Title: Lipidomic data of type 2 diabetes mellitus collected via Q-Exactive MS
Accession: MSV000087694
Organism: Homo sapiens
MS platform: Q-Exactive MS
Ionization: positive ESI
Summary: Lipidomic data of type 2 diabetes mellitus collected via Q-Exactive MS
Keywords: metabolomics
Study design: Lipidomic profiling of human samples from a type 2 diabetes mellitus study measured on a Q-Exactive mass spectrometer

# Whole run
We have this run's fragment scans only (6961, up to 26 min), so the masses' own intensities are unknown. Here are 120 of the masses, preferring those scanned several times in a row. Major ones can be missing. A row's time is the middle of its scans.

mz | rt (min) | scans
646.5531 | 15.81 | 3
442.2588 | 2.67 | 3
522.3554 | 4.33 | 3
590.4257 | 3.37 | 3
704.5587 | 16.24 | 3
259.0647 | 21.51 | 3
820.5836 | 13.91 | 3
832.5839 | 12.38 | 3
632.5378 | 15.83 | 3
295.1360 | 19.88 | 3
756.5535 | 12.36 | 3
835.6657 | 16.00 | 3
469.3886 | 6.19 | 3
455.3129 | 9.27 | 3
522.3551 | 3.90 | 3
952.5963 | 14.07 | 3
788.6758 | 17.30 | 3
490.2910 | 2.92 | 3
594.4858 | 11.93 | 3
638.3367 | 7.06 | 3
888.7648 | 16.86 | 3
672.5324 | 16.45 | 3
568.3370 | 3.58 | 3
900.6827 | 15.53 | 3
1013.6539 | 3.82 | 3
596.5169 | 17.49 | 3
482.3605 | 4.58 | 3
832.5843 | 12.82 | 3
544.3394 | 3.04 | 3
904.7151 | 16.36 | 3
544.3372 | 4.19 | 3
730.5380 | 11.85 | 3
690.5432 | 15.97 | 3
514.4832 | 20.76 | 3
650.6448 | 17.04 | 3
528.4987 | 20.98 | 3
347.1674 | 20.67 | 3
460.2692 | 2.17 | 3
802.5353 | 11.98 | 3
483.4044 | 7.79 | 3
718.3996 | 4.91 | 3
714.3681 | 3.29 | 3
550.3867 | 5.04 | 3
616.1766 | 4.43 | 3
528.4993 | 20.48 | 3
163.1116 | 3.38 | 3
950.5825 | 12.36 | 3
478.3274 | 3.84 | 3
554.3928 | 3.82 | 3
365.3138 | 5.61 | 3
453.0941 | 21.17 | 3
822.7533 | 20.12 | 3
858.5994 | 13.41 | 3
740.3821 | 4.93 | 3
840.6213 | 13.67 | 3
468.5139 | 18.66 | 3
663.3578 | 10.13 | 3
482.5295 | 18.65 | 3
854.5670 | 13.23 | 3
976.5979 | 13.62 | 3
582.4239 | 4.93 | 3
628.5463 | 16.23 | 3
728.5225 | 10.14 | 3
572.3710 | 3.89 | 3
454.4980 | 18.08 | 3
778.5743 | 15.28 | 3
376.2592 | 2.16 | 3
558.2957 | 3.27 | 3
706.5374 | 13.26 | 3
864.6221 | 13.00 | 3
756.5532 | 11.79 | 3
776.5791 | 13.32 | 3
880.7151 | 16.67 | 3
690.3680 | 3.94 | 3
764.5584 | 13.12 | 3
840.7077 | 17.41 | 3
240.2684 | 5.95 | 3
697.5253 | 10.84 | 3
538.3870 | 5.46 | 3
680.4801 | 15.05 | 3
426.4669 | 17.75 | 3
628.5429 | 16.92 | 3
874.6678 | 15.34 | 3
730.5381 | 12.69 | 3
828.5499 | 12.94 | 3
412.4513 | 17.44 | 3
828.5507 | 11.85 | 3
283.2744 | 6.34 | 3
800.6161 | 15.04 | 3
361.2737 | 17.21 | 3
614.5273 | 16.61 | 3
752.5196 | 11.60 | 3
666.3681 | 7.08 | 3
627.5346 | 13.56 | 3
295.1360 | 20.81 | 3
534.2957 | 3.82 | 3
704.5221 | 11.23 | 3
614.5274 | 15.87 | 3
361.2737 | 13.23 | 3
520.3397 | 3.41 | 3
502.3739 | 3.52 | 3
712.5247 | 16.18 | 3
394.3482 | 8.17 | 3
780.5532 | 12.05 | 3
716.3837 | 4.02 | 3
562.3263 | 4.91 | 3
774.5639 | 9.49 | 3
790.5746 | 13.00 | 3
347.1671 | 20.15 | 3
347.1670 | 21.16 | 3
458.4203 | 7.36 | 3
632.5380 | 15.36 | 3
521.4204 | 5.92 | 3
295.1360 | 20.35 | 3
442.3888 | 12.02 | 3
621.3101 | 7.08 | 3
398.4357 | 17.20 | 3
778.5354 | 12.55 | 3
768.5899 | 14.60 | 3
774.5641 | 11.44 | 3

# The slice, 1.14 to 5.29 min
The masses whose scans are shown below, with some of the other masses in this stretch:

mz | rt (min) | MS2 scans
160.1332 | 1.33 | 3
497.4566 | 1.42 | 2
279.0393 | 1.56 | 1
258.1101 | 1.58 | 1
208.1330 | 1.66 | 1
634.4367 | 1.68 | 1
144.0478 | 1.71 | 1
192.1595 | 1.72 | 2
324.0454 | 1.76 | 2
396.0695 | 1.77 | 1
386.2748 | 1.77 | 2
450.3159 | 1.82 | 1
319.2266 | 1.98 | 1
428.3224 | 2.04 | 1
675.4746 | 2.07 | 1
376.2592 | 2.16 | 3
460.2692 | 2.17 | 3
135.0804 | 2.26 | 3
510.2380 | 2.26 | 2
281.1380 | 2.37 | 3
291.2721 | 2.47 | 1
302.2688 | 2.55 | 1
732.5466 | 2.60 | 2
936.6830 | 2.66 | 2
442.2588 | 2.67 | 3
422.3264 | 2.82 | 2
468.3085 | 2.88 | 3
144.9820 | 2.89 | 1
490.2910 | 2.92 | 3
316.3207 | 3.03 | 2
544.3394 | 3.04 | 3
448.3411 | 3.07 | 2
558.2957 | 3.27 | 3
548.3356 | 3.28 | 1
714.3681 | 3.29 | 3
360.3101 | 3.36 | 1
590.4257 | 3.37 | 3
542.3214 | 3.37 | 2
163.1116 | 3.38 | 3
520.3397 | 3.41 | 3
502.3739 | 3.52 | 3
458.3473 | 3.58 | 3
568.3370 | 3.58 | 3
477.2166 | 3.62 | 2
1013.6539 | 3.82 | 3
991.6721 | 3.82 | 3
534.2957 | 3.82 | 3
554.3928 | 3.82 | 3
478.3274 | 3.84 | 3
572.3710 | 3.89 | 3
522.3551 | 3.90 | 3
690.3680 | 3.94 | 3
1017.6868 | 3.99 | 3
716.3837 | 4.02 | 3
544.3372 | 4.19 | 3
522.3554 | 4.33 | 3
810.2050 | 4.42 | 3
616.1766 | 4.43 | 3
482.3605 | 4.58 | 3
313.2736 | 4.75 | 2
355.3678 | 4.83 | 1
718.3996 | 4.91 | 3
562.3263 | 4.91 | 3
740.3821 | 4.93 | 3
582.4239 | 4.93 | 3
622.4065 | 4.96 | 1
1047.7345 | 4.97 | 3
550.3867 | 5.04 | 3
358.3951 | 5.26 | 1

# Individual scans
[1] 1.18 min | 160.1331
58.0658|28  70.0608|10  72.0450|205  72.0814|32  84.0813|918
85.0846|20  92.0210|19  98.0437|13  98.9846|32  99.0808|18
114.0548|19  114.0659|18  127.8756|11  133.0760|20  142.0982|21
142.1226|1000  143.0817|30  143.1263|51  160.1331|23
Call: Composition C8H18NO2+; not identified further. (p = 1.00).
Peaks:
  160.1331 C8H18NO2+ precursor
  142.1226 C8H16NO+
  84.0813 C5H10N+
  72.0450 C3H6NO+

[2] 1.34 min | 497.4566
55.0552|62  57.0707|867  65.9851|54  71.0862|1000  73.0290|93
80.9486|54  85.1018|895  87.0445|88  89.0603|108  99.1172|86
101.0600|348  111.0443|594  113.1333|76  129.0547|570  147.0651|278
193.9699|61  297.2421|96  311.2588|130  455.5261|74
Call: Composition C31H61O4+; not identified further. (p = 0.99).
Peaks:
  311.2588 C19H35O3+
  147.0651 C6H11O4+
  129.0547 C6H9O3+
  113.1333 C8H17+
  111.0443 C6H7O2+
  101.0600 C5H9O2+
  99.1172 C7H15+
  87.0445 C4H7O2+
  85.1018 C6H13+
  73.0290 C3H5O2+
  71.0862 C5H11+
  57.0707 C4H9+
  55.0552 C4H7+

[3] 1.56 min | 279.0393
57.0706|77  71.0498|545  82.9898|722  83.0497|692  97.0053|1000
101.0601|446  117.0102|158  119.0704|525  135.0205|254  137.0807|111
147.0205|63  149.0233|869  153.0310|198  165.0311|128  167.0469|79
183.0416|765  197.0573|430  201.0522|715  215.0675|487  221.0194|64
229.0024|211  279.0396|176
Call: Composition C8H17KO6P+; not identified further. Another ion of the same compound would help confirm this. (p = 0.96).
Peaks:
  279.0396 C8H17KO6P+ precursor
  229.0024 C7H11KO4P+
  119.0704 C5H11O3+
  101.0601 C5H9O2+
  83.0497 C5H7O+
  71.0498 C4H7O+
  57.0706 C4H9+

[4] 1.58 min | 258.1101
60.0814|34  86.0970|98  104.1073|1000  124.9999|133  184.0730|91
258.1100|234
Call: [M]+, C8H21NO6P, O(CC[N+](C)(C)C)P(=O)(O)OCC(O)CO, Glycero-3-phosphocholine [level 2].
Peaks:
  258.1100 C8H21NO6P+ precursor
  184.0730 C5H15NO4P+
  124.9999 C2H6O4P+
  104.1073 C5H14NO+
  86.0970 C5H12N+
  60.0814 C3H10N+

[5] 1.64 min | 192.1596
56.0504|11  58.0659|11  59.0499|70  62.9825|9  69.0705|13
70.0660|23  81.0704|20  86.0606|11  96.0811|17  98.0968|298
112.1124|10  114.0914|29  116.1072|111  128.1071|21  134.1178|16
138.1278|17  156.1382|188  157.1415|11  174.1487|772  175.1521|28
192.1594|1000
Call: [M+H]+, C9H21NO3, CC(O)CN(CC(C)O)CC(C)O, Triisopropanolamine [level 2].
Peaks:
  192.1594 C9H22NO3+ precursor
  174.1487 C9H20NO2+
  156.1382 C9H18NO+
  138.1278 C9H16N+
  116.1072 C6H14NO+
  114.0914 C6H12NO+
  98.0968 C6H12N+
  96.0811 C6H10N+
  81.0704 C6H9+
  59.0499 C3H7O+

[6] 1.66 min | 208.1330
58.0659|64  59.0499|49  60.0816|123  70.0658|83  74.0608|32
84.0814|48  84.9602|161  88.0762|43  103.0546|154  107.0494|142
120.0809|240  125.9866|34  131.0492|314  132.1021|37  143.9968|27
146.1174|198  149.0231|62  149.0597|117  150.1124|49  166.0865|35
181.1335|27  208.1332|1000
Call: Composition C12H18NO2+; not identified further. (p = 0.99).
Peaks:
  208.1332 C12H18NO2+ precursor
  166.0865 C9H12NO2+
  149.0597 C9H9O2+
  132.1021 C6H14NO2+
  131.0492 C9H7O+
  120.0809 C8H10N+
  107.0494 C7H7O+
  103.0546 C8H7+
  88.0762 C4H10NO+
  84.0814 C5H10N+
  74.0608 C3H8NO+
  70.0658 C4H8N+
  60.0816 C3H10N+
  59.0499 C3H7O+
  58.0659 C3H8N+

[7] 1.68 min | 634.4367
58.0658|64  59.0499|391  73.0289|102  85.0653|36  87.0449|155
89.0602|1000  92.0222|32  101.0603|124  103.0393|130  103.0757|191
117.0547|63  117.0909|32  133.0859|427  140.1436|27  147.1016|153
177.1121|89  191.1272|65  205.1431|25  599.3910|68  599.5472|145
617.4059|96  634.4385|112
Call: Ion C29H64NO13+, likely [M+NH4]+ of C29H60O13; structure open. (p = 0.92).
Peaks:
  634.4385 C29H64NO13+ precursor
  177.1121 C8H17O4+
  147.1016 C7H15O3+
  133.0859 C6H13O3+
  117.0547 C5H9O3+
  103.0757 C5H11O2+
  103.0393 C4H7O3+
  101.0603 C5H9O2+
  89.0602 C4H9O2+
  87.0449 C4H7O2+
  73.0289 C3H5O2+
  59.0499 C3H7O+

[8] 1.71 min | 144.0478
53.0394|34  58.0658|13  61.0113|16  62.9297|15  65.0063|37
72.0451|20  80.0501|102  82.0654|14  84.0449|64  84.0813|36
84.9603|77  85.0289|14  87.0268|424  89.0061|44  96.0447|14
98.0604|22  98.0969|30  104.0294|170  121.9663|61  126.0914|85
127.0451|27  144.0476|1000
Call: Tentatively 5-methylsulfinylpent-4-enenitrile, C[S+]([O-])C=CCCC#N (C6H9NOS, [M+H]+). (p = 0.62).
Possible structures for C6H9NOS [M+H]+ (probability):
  5-methylsulfinylpent-4-enenitrile, C[S+]([O-])C=CCCC#N: 0.62
  other: 0.38
Peaks:
  144.0476 C6H10NOS+ precursor
  98.0604 C5H8NO+
  89.0061 C3H5OS+
  87.0268 C4H7S+
  84.0813 C5H10N+
  84.0449 C4H6NO+
  80.0501 C5H6N+
  72.0451 C3H6NO+
  65.0063 CH5OS+
  53.0394 C4H5+

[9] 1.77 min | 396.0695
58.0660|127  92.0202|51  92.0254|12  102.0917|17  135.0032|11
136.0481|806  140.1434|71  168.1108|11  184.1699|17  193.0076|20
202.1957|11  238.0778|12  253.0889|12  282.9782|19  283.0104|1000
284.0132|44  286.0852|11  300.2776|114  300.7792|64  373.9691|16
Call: Candidate ion formulas, none certain: C10H21N3NaO8P2+, score 0.13. Fragments with one fitting formula: 140.1434 C9H18N+.

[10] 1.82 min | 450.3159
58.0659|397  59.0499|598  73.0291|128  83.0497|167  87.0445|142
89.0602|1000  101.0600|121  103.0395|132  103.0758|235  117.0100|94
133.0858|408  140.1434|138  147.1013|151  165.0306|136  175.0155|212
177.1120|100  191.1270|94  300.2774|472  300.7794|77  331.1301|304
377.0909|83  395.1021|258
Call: Fragments with one fitting formula: 140.1434 C9H18N+, 103.0758 C5H11O2+, 103.0395 C4H7O3+, 101.0600 C5H9O2+, 89.0602 C4H9O2+, 87.0445 C4H7O2+, 83.0497 C5H7O+, 73.0291 C3H5O2+.

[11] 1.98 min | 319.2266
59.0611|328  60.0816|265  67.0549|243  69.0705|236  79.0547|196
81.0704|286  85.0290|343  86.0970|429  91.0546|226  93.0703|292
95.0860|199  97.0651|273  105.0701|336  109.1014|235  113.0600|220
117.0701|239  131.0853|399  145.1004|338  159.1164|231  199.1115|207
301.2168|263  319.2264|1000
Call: Neutral losses: H2O to 301.2168. Fragments with one fitting formula: 117.0701 C9H9+, 113.0600 C6H9O2+, 109.1014 C8H13+, 105.0701 C8H9+, 97.0651 C6H9O+, 95.0860 C7H11+, 93.0703 C7H9+, 91.0546 C7H7+, 86.0970 C5H12N+, 85.0290 C4H5O2+, 81.0704 C6H9+, 79.0547 C6H7+, 69.0705 C5H9+, 67.0549 C5H7+.

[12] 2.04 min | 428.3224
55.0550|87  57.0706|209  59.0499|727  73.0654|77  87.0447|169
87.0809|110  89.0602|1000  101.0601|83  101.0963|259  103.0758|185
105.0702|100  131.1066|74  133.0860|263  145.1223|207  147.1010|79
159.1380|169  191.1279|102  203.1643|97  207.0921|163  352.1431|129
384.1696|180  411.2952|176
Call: Ion C20H46NO8+, likely [M+NH4]+ of C20H42O8; structure open. (p = 0.90).
Peaks:
  203.1643 C11H23O3+
  191.1279 C9H19O4+
  159.1380 C9H19O2+
  145.1223 C8H17O2+
  133.0860 C6H13O3+
  131.1066 C7H15O2+
  105.0702 C8H9+
  103.0758 C5H11O2+
  101.0963 C6H13O+
  101.0601 C5H9O2+
  89.0602 C4H9O2+
  87.0809 C5H11O+
  87.0447 C4H7O2+
  73.0654 C4H9O+
  59.0499 C3H7O+
  57.0706 C4H9+
  55.0550 C4H7+

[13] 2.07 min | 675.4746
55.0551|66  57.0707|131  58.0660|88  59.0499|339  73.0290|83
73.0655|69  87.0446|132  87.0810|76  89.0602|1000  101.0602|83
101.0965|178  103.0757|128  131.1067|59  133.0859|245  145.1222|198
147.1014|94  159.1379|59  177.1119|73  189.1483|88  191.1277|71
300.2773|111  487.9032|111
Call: Fragments with one fitting formula: 133.0859 C6H13O3+, 131.1067 C7H15O2+, 103.0757 C5H11O2+, 101.0965 C6H13O+, 101.0602 C5H9O2+, 89.0602 C4H9O2+, 87.0810 C5H11O+, 87.0446 C4H7O2+, 73.0655 C4H9O+, 73.0290 C3H5O2+.

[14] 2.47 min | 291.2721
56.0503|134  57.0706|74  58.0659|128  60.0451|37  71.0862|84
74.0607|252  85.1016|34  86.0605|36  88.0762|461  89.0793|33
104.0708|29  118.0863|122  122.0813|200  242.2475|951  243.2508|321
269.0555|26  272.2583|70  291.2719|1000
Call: Best ion formula, uncertain: C16H36NO3+. What was isolated is the M+1 isotope of that ion. (p = 0.85)

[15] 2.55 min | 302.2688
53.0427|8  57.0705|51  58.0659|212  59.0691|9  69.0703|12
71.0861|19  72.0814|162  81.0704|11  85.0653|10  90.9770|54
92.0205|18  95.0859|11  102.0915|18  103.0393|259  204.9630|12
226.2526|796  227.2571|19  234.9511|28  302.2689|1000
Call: Ion C17H36NO3+, likely [M+H]+ of C17H35NO3; structure open.

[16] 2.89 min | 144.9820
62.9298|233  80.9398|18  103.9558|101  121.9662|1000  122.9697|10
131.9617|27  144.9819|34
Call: Likely inorganic or metal-containing ion. (p = 0.80)

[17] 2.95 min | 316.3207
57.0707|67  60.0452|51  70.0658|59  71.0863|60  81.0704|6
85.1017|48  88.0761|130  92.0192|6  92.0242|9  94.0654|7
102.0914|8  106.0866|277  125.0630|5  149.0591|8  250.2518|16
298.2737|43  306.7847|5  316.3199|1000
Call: Candidate ion formulas, none certain: C19H42NO2+, score 0.73. Under C19H42NO2+: fragment formulas: 106.0866 C4H12NO2+, 88.0761 C4H10NO+, 85.1017 C6H13+, 71.0863 C5H11+, 70.0658 C4H8N+, 60.0452 C2H6NO+, 57.0707 C4H9+.

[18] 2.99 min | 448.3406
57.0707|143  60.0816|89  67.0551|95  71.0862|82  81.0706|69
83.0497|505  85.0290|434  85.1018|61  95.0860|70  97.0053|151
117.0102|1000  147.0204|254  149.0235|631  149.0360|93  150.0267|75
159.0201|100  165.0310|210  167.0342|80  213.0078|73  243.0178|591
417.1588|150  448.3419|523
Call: Best ion formula, uncertain: C27H46NO4+. This scan alone may not settle the call. Much of the strong signal is not assigned to this ion.

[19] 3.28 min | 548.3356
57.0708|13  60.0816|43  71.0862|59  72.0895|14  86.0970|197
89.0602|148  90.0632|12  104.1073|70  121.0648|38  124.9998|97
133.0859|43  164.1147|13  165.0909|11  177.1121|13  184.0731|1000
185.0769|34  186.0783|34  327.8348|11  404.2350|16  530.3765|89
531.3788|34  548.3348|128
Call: Composition C27H51NO8P+; not identified further. This scan alone may not settle the call. (p = 0.91).
Peaks:
  548.3348 C27H51NO8P+ precursor
  184.0731 C5H15NO4P+
  124.9998 C2H6O4P+
  104.1073 C5H14NO+
  86.0970 C5H12N+
  71.0862 C5H11+
  60.0816 C3H10N+

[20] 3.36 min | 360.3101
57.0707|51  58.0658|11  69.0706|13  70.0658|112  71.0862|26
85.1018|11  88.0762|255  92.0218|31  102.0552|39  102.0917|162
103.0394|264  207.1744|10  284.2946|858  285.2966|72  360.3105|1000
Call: Fragments with one fitting formula: 103.0394 C4H7O3+, 102.0917 C5H12NO+, 88.0762 C4H10NO+, 70.0658 C4H8N+.

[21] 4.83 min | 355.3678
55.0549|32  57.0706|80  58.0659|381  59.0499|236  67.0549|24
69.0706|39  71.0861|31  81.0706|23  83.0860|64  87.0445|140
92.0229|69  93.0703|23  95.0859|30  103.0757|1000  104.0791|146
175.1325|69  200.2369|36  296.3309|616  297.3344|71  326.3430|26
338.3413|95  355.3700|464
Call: Fragments with one fitting formula: 103.0757 C5H11O2+, 87.0445 C4H7O2+, 83.0860 C6H11+.

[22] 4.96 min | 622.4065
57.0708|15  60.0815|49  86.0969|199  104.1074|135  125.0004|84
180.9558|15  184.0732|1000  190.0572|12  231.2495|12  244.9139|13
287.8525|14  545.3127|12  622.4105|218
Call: Probably PC 23:1;O, C31H60NO9P, as [M+H]+. (p = 0.78).
Peaks:
  622.4105 C31H61NO9P+ precursor
  184.0732 C5H15NO4P+
  125.0004 C2H6O4P+
  104.1074 C5H14NO+
  86.0969 C5H12N+
  60.0815 C3H10N+

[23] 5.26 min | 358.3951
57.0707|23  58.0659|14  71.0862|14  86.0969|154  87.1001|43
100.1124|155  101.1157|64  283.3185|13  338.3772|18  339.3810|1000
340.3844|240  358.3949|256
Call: Fragments with one fitting formula: 100.1124 C6H14N+, 86.0969 C5H12N+.

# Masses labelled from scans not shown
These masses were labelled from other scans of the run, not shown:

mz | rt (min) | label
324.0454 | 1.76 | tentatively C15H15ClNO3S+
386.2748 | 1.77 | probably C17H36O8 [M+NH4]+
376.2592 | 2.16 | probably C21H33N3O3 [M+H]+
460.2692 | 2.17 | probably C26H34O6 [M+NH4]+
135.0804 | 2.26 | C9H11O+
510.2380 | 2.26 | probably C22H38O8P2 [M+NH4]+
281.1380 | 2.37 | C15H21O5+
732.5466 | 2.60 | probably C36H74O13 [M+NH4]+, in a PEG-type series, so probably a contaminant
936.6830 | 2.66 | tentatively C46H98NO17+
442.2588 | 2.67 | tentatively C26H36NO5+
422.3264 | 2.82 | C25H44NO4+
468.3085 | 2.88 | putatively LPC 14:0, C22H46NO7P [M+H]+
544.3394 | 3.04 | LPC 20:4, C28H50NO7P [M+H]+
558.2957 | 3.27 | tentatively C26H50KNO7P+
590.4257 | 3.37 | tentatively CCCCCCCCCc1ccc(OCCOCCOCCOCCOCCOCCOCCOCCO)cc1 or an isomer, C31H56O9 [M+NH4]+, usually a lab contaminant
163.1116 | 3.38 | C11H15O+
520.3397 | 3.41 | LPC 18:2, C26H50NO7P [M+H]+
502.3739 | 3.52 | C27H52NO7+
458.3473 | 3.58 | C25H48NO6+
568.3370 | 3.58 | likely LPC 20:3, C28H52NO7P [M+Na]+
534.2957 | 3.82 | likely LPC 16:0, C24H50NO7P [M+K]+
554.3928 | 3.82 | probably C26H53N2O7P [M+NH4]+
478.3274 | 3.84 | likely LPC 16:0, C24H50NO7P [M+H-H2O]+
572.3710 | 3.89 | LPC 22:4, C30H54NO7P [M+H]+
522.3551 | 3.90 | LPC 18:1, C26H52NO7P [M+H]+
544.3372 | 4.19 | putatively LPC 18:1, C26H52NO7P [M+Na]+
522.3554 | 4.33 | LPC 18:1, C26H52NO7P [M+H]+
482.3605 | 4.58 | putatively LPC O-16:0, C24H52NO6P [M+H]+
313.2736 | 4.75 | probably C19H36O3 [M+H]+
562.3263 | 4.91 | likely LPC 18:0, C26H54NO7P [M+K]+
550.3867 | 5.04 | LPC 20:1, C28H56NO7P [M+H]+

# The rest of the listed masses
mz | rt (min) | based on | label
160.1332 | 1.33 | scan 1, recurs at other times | C8H18NO2+ (perhaps background, or a peak's tail)
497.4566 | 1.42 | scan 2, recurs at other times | C31H61O4+ (perhaps background, or a peak's tail)
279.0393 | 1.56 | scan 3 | probably C8H17KO6P+
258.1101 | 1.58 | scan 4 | putatively Glycero-3-phosphocholine, C8H21NO6P [M]+
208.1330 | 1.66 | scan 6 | C12H18NO2+
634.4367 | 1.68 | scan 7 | probably C29H60O13 [M+NH4]+
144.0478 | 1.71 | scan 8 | tentatively 5-methylsulfinylpent-4-enenitrile, C6H9NOS [M+H]+
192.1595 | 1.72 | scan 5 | putatively Triisopropanolamine, C9H21NO3 [M+H]+, usually a lab contaminant
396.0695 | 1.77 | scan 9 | unknown
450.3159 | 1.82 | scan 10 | unknown
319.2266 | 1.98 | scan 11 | unknown
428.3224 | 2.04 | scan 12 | probably C20H42O8 [M+NH4]+
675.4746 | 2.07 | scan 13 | unknown
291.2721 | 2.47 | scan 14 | perhaps an isotope peak of C16H36NO3+
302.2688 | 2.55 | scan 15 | probably C17H35NO3 [M+H]+
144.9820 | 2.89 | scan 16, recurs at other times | probably an inorganic or metal-containing ion (perhaps background, or a peak's tail)
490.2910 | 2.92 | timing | probably [M+Na]+ of the molecule that gives 468.3085 (putatively LPC 14:0)
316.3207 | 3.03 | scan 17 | unknown
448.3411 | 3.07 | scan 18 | tentatively C27H46NO4+ (the spectrum may be mixed)
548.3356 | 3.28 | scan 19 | probably C27H51NO8P+
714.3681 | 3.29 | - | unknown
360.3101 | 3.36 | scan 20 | unknown
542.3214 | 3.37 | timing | probably [M+Na]+ of the molecule that gives 520.3397 (LPC 18:2)
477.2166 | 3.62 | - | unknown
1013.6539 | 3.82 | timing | probably [2M+Na]+ of the molecule that gives 534.2957 (likely LPC 16:0)
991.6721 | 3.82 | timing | probably [2M+H]+ of the molecule that gives 534.2957 (likely LPC 16:0)
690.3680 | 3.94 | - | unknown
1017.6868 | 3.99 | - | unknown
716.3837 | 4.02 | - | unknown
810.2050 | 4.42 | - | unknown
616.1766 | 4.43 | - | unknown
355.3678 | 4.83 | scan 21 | unknown
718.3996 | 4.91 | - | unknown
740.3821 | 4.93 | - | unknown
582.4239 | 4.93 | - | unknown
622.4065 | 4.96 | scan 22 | likely PC 23:1;O, C31H60NO9P [M+H]+
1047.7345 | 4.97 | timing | probably [2M+H]+ of the molecule that gives 562.3263 (likely LPC 18:0)
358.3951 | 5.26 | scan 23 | unknown

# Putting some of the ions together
- At 2.88 min, 2 masses probably come from one molecule, putatively LPC 14:0 (C22H46NO7P): 468.3085 [M+H]+ and 490.2910 [M+Na]+.
- At 3.41 min, 2 masses probably come from one molecule, LPC 18:2 (C26H50NO7P): 520.3397 [M+H]+ and 542.3214 [M+Na]+.
- At 3.82 min, 3 masses probably come from one molecule, likely LPC 16:0 (C24H50NO7P): 534.2957 [M+K]+, 991.6721 [2M+H]+ and 1013.6539 [2M+Na]+.
- At 4.91 min, 2 masses probably come from one molecule, likely LPC 18:0 (C26H54NO7P): 562.3263 [M+K]+ and 1047.7345 [2M+H]+.